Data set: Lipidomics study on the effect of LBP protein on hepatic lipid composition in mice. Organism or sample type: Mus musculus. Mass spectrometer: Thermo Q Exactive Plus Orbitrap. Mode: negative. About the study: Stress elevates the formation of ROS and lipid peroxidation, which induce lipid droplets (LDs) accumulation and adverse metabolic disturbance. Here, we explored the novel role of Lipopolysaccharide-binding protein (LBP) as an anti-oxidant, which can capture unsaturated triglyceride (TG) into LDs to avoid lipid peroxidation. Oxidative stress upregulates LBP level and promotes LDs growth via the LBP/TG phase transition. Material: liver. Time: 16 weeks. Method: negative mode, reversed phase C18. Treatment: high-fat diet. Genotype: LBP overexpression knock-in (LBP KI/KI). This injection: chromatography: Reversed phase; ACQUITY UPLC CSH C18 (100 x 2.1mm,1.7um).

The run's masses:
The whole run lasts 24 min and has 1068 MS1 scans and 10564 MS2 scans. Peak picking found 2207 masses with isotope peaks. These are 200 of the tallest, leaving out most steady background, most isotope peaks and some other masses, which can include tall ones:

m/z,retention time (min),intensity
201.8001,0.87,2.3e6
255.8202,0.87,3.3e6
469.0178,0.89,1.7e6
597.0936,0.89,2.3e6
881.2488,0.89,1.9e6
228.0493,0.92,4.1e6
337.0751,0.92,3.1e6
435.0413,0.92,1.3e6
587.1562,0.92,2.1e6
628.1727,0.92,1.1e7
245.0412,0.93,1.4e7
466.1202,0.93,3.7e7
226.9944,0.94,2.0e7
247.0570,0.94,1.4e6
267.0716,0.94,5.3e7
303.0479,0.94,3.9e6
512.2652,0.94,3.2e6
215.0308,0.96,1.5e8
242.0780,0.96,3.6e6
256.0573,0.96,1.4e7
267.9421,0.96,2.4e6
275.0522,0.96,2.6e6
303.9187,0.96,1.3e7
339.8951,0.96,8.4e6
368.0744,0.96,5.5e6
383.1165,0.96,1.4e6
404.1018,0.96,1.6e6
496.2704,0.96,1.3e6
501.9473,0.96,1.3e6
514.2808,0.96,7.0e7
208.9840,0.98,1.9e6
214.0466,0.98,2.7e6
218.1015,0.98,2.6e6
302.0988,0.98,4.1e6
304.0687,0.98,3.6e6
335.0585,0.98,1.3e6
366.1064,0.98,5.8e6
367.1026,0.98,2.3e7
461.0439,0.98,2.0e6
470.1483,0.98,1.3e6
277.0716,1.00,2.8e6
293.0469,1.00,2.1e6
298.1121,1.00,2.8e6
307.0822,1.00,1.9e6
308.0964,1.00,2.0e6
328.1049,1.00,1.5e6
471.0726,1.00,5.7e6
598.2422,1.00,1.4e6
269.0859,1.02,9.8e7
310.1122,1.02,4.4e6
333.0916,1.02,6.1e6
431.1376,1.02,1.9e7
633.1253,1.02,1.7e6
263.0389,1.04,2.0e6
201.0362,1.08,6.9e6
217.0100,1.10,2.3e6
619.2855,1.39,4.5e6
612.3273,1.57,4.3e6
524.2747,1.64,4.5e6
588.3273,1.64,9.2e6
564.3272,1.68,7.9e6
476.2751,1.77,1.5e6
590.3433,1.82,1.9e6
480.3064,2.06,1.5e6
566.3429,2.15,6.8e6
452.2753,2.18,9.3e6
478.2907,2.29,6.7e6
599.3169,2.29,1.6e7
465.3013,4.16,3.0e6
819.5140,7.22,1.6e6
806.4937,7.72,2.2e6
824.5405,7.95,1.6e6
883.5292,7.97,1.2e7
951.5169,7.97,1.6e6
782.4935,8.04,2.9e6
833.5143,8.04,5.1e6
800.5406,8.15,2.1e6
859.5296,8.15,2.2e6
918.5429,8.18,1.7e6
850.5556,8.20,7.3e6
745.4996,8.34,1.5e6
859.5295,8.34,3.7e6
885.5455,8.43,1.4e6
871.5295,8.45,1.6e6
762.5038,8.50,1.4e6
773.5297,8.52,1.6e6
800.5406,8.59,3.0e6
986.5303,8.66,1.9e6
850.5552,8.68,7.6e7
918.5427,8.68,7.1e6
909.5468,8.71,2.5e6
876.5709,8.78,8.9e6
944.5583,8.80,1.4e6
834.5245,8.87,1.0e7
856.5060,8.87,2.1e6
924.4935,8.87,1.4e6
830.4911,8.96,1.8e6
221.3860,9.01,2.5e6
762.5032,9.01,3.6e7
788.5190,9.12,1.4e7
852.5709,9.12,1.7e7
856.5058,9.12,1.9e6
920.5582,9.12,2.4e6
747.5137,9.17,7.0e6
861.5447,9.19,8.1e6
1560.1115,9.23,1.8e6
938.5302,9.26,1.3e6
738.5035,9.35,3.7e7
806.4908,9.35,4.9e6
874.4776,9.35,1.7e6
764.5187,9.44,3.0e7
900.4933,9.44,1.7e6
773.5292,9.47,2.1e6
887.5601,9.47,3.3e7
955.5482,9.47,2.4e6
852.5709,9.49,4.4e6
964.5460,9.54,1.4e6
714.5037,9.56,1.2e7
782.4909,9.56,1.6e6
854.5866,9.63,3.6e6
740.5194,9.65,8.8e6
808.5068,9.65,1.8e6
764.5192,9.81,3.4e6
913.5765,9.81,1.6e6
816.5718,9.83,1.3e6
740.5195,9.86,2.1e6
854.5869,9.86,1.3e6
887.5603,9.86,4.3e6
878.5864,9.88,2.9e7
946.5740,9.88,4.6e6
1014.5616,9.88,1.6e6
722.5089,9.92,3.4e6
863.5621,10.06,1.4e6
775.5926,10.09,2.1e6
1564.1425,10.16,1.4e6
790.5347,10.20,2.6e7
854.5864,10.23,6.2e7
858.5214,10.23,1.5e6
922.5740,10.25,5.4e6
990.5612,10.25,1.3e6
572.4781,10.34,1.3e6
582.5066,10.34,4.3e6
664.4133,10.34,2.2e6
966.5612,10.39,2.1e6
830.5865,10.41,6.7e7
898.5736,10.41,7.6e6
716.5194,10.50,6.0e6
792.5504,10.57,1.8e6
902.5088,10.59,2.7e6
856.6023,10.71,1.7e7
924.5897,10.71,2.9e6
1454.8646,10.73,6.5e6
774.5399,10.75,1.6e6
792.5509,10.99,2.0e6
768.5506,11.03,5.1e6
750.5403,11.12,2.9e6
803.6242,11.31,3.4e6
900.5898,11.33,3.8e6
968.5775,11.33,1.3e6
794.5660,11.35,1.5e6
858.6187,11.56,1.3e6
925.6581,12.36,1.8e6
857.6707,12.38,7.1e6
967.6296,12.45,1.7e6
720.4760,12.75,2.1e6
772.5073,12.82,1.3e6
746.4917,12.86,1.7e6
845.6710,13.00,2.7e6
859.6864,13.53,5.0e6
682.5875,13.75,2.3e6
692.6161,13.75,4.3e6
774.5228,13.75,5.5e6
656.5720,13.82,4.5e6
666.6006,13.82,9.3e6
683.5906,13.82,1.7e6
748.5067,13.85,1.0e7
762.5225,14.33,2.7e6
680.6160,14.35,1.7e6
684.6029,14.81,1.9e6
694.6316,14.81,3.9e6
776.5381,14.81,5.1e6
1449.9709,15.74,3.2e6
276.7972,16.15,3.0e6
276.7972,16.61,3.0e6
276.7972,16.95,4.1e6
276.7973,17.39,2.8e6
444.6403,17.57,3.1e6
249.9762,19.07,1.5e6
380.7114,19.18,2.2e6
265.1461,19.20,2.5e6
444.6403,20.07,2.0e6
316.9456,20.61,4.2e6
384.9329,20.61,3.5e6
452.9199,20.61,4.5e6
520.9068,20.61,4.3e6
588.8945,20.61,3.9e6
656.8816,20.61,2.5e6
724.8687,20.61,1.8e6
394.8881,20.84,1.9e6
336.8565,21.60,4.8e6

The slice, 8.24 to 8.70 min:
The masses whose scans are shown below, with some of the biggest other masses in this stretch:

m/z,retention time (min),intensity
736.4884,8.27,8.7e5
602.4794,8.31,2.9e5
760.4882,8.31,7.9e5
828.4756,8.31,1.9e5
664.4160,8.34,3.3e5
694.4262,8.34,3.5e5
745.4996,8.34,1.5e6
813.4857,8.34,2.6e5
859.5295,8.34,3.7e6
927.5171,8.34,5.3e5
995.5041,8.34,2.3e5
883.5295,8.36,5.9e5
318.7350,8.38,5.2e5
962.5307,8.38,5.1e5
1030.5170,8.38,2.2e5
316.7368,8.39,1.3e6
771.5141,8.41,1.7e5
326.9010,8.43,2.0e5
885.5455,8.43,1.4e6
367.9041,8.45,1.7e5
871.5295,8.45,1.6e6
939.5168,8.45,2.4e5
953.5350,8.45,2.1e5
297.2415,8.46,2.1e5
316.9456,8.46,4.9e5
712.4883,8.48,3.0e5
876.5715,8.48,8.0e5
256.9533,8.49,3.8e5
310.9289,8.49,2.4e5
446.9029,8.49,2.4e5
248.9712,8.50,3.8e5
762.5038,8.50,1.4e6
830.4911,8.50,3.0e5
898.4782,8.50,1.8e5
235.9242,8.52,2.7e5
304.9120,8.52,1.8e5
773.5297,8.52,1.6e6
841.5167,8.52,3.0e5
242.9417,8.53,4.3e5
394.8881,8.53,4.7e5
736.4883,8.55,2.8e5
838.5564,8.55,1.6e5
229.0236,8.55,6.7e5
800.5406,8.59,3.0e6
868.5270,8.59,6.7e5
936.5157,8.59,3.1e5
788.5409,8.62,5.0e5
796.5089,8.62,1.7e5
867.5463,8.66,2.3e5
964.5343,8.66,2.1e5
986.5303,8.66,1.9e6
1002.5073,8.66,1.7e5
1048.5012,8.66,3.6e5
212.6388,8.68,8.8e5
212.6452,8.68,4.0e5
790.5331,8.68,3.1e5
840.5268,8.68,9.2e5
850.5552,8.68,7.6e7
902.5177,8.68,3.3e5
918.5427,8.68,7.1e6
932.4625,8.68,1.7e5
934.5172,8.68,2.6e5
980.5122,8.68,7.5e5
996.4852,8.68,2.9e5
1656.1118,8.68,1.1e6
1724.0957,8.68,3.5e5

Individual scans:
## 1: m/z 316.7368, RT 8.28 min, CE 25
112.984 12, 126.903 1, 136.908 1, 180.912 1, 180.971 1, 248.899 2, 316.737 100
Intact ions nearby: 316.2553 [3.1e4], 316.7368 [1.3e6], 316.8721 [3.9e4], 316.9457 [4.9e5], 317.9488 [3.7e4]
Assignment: Reads as inorganic or metal-containing ion. Estimated probability 0.80.

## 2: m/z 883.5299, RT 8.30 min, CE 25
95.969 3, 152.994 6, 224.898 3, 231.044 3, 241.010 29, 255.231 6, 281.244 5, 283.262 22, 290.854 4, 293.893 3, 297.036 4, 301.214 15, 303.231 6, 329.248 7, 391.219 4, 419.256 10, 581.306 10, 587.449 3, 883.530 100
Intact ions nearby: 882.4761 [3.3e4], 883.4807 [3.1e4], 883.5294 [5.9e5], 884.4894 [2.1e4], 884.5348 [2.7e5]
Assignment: Lipid: PI 38:5 (C47H81O13P, [M-H]-).
Peak assignments:
  883.530: precursor
  587.449: C33H63O8-
  581.306: C27H50O11P-
  419.256: C28H35O3-
  303.231: C20H31O2-
  301.214: C20H29O2-
  297.036: C9H14O9P-
  283.262: C18H35O2-
  255.231: C16H31O2-
  241.010: C6H10O8P-
  152.994: C3H6O5P-

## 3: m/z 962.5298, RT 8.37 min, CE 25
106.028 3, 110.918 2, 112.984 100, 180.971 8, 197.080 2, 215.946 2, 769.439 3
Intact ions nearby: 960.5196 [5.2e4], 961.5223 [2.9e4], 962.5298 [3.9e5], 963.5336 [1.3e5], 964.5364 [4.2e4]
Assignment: Ion formula probably C49H82NNaO14P-. Estimated probability 0.86. Class: Glycerophospholipids. This ion alone may not settle the call.
Peak assignments:
  112.984: C2H2NaO4-

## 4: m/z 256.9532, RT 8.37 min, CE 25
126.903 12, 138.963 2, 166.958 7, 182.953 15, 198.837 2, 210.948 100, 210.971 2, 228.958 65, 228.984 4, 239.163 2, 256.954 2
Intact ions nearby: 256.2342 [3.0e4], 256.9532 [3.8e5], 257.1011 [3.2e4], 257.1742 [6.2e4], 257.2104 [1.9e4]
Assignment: Reads as inorganic or metal-containing ion. Estimated probability 0.80.

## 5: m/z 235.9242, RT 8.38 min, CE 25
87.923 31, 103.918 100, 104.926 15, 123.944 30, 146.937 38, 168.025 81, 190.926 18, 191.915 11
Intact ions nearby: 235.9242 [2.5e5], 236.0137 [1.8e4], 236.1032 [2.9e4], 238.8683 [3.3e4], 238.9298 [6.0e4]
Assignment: Reads as inorganic or metal-containing ion. Estimated probability 0.80.

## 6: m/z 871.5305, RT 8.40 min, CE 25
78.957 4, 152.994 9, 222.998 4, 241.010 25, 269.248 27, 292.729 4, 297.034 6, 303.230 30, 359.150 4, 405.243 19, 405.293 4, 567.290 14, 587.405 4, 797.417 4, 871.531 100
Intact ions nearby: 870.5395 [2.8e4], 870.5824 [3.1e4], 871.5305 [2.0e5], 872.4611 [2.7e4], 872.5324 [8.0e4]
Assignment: The fragments point to phosphatidylinositol: PI 17:0_20:4, C46H81O13P, [M-H]-.
Peak assignments:
  871.531: precursor
  587.405: C32H60O7P-
  567.290: C26H48O11P-
  303.230: C20H31O2-
  241.010: C6H10O8P-
  152.994: C3H6O5P-

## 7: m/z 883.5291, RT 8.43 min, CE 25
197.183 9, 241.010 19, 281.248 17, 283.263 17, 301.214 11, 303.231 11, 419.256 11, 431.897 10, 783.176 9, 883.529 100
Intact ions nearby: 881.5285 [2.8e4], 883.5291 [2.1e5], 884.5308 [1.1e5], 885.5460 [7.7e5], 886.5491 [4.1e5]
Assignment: Lipid: PI 38:5 (C47H81O13P, [M-H]-).
Peak assignments:
  883.529: precursor
  419.256: C28H35O3-
  303.231: C20H31O2-
  241.010: C6H10O8P-

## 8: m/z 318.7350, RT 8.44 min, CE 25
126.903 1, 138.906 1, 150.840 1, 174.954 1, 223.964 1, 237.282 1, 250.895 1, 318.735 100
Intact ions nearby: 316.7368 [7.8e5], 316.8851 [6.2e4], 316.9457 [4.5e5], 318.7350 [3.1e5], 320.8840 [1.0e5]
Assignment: Reads as inorganic or metal-containing ion. Estimated probability 0.80.

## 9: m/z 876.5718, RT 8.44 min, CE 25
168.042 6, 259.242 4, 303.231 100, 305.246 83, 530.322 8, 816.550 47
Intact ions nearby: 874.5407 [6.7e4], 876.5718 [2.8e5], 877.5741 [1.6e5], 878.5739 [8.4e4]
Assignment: PC 20:3_20:4, C48H82NO8P, [M+HCOO]-; phosphatidylcholine by its class-specific fragments.
Peak assignments:
  816.550: C47H79NO8P- (C2H4O2 lost)
  530.322: C27H49NO7P-
  305.246: C20H33O2-
  303.231: C20H31O2-
  168.042: C4H11NO4P-

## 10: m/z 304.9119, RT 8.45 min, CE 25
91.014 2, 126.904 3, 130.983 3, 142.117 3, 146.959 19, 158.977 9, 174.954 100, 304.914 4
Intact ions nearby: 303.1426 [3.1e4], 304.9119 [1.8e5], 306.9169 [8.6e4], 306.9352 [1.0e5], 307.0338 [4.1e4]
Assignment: Reads as inorganic or metal-containing ion. A better scan would help confirm this. Estimated probability 0.78.

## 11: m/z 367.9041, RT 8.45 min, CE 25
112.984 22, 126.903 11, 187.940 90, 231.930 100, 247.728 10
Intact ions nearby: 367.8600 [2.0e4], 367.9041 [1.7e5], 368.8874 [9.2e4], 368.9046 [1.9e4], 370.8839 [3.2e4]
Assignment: Reads as inorganic or metal-containing ion. Estimated probability 0.80.

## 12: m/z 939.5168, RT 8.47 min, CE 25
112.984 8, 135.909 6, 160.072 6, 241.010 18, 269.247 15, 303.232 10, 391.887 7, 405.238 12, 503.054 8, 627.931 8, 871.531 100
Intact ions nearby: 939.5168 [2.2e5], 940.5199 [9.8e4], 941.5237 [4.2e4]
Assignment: Appears at about the same time as scan 6, and the two masses fit one molecule, C46H81O13P, as [M-H]- there and [M-H+HCOONa]- here. The ion is then C47H81NaO15P-.

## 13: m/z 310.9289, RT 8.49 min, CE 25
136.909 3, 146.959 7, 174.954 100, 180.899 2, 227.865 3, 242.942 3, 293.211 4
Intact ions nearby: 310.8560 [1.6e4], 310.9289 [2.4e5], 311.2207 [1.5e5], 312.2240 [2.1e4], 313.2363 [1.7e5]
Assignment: Reads as inorganic or metal-containing ion. Estimated probability 0.80.

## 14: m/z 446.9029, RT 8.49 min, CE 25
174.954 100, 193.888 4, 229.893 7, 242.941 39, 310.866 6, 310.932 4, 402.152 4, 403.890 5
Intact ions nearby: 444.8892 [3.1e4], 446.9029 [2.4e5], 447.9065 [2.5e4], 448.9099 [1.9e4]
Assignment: Reads as inorganic or metal-containing ion. Estimated probability 0.80.

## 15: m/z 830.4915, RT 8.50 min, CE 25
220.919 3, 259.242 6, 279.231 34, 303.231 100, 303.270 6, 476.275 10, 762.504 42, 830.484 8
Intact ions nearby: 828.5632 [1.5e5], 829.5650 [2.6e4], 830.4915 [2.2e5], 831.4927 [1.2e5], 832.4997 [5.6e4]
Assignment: Tentatively the lipid PE 38:6 (C43H74NO8P, [M-H+HCOONa]-). This ion alone may not settle the call. Estimated probability 0.67.
Peak assignments:
  830.484: precursor
  762.504: C43H73NO8P- (CHNaO2 lost)
  303.231: C20H31O2-
  279.231: C18H31O2-

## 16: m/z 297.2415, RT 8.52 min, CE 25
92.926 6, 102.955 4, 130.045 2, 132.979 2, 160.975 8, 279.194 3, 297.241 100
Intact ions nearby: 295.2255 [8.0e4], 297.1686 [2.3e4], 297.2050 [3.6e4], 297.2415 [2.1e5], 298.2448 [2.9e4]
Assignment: Reads as inorganic or metal-containing ion. Estimated probability 0.80.

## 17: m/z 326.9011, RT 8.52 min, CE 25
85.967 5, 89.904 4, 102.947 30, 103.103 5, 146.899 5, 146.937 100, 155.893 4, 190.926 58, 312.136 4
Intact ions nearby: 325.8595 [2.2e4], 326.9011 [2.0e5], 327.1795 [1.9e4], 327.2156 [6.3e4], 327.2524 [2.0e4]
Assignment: Reads as inorganic or metal-containing ion. Estimated probability 0.80.

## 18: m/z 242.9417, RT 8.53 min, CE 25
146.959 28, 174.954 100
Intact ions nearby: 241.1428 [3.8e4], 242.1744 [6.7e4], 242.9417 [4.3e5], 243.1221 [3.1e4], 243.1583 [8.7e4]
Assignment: Reads as inorganic or metal-containing ion. A better scan would help confirm this. Estimated probability 0.78.

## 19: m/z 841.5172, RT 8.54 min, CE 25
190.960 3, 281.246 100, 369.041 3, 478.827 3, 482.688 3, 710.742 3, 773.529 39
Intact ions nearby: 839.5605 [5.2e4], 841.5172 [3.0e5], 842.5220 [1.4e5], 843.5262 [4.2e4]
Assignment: Ion formula probably C43H79NaO12P-.
Peak assignments:
  773.529: C42H78O10P- (CHNaO2 lost)
  281.246: C18H33O2-

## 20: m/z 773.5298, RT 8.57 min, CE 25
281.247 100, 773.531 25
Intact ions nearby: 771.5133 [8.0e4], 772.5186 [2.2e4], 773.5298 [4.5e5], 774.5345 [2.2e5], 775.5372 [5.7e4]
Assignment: Lipid: PG 18:1_18:1 (C42H79O10P, [M-H]-). Chain lengths come from the fragments; sn-positions and double-bond positions are open.
Peak assignments:
  773.531: precursor
  281.247: C18H33O2-

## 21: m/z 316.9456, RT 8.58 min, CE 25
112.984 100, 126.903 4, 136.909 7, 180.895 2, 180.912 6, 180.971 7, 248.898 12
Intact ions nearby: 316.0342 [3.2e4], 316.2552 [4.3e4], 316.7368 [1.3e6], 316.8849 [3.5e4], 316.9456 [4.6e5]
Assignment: Reads as inorganic or metal-containing ion. Estimated probability 0.80. The spectrum may be mixed.

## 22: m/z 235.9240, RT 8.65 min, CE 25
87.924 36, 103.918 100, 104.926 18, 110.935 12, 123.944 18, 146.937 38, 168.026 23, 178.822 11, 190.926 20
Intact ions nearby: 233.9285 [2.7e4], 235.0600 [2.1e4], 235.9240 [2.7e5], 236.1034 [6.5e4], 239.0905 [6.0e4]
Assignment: Reads as inorganic or metal-containing ion. Estimated probability 0.80.

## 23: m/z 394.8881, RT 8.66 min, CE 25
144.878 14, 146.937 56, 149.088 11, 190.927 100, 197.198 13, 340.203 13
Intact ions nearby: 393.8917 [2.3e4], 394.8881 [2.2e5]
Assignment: Reads as inorganic or metal-containing ion. Estimated probability 0.80.

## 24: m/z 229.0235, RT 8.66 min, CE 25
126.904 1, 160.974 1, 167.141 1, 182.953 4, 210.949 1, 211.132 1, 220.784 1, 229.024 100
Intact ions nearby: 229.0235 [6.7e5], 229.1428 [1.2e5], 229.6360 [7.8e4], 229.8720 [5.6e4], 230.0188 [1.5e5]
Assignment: Reads as inorganic or metal-containing ion. Estimated probability 0.80.

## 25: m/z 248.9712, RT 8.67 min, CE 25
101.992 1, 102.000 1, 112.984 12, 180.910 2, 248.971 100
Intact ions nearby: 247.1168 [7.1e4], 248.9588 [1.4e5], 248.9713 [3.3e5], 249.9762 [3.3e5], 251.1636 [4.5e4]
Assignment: Reads as inorganic or metal-containing ion. Estimated probability 0.65.

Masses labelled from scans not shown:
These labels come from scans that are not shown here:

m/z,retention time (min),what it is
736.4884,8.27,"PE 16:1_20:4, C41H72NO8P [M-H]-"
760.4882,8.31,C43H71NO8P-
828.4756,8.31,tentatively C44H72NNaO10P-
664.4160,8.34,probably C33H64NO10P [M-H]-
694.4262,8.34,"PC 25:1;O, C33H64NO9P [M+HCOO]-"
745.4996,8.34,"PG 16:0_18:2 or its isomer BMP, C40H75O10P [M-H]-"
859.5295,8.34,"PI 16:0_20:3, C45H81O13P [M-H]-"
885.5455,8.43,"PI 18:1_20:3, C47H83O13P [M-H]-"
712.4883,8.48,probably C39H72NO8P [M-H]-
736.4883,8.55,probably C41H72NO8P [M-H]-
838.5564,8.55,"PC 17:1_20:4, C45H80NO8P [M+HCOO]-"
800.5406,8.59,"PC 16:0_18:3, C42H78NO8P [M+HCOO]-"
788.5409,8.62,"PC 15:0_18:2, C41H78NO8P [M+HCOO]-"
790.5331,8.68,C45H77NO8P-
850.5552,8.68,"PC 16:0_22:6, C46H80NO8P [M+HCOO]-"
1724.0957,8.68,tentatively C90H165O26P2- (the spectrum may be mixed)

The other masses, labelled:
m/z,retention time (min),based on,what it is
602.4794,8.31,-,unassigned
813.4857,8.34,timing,probably [M-H+HCOONa]- of the molecule that gives 745.4996 (PG 16:0_18:2 or its isomer BMP)
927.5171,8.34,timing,probably [M-H+HCOONa]- of the molecule that gives 859.5295 (PI 16:0_20:3)
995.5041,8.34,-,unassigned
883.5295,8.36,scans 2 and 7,"PI 38:5, C47H81O13P [M-H]-"
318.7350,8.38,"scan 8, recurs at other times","probably an inorganic or metal-containing ion (perhaps background, or a peak's tail)"
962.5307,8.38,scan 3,tentatively C49H82NNaO14P-
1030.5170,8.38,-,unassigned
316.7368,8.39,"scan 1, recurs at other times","probably an inorganic or metal-containing ion (perhaps background, or a peak's tail)"
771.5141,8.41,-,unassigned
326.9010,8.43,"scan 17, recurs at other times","probably an inorganic or metal-containing ion (perhaps background, or a peak's tail)"
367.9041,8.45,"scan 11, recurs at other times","probably an inorganic or metal-containing ion (perhaps background, or a peak's tail)"
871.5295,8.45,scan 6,"PI 17:0_20:4, C46H81O13P [M-H]-"
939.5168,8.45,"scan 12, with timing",probably [M-H+HCOONa]- of the molecule that gives 871.5295 (PI 17:0_20:4)
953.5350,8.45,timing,probably [M-H+CH3COONa]- of the molecule that gives 871.5295 (PI 17:0_20:4)
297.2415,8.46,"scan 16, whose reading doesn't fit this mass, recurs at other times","unassigned (perhaps background, or a peak's tail)"
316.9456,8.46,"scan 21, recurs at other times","probably an inorganic or metal-containing ion (perhaps background, or a peak's tail)"
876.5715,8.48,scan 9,"PC 20:3_20:4, C48H82NO8P [M+HCOO]-"
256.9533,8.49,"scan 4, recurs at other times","probably an inorganic or metal-containing ion (perhaps background, or a peak's tail)"
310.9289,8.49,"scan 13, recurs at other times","probably an inorganic or metal-containing ion (perhaps background, or a peak's tail)"
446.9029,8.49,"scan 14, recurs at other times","probably an inorganic or metal-containing ion (perhaps background, or a peak's tail)"
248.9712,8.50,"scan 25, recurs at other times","probably an inorganic or metal-containing ion (perhaps background, or a peak's tail)"
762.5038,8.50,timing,probably [M-H]- of the molecule that gives 830.4911 (tentatively PE 38:6)
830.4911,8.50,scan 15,"tentatively PE 38:6, C43H74NO8P [M-H+HCOONa]-"
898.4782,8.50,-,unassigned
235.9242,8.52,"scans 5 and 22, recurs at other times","probably an inorganic or metal-containing ion (perhaps background, or a peak's tail)"
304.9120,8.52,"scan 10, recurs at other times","probably an inorganic or metal-containing ion (perhaps background, or a peak's tail)"
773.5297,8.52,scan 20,"PG 18:1_18:1 or its isomer BMP, C42H79O10P [M-H]-"
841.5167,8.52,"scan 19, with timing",probably [M-H+HCOONa]- of the molecule that gives 773.5297 (PG 18:1_18:1 or its isomer BMP)
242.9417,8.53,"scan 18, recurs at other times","probably an inorganic or metal-containing ion (perhaps background, or a peak's tail)"
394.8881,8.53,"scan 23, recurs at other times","probably an inorganic or metal-containing ion (perhaps background, or a peak's tail)"
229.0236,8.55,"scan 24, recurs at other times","probably an inorganic or metal-containing ion (perhaps background, or a peak's tail)"
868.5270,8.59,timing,probably [M+HCOO+HCOONa]- of the molecule that gives 800.5406 (PC 16:0_18:3)
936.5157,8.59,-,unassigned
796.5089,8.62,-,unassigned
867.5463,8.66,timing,probably [M+NO3]- of the molecule that gives 850.5552 (PC 16:0_22:6)
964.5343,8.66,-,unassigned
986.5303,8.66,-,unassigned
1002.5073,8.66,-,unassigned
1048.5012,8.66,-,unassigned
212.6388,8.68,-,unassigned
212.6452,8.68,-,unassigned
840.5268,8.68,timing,probably [M+Cl]- of the molecule that gives 850.5552 (PC 16:0_22:6)
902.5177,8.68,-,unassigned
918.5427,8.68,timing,probably [M+HCOO+HCOONa]- of the molecule that gives 850.5552 (PC 16:0_22:6)
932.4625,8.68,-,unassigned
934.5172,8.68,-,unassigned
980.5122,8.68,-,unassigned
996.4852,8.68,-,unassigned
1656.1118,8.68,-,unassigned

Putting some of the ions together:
- At 8.34 min, 2 masses probably come from one molecule, PI 16:0_20:3 (C45H81O13P): 859.5295 [M-H]- and 927.5171 [M-H+HCOONa]-.
- At 8.34 min, 2 masses probably come from one molecule, PG 16:0_18:2 or its isomer BMP (C40H75O10P): 745.4996 [M-H]- and 813.4857 [M-H+HCOONa]-.
- At 8.45 min, 3 masses probably come from one molecule, PI 17:0_20:4 (C46H81O13P): 871.5295 [M-H]-, 939.5168 [M-H+HCOONa]- and 953.5350 [M-H+CH3COONa]-.
- At 8.50 min, 2 masses probably come from one molecule, tentatively PE 38:6 (C43H74NO8P): 830.4911 [M-H+HCOONa]- and 762.5038 [M-H]-.
- At 8.52 min, 2 masses probably come from one molecule, PG 18:1_18:1 or its isomer BMP (C42H79O10P): 773.5297 [M-H]- and 841.5167 [M-H+HCOONa]-.
- At 8.59 min, 2 masses probably come from one molecule, PC 16:0_18:3 (C42H78NO8P): 800.5406 [M+HCOO]- and 868.5270 [M+HCOO+HCOONa]-.
- At 8.68 min, 4 masses probably come from one molecule, PC 16:0_22:6 (C46H80NO8P): 850.5552 [M+HCOO]-, 840.5268 [M+Cl]-, 867.5463 [M+NO3]- and 918.5427 [M+HCOO+HCOONa]-.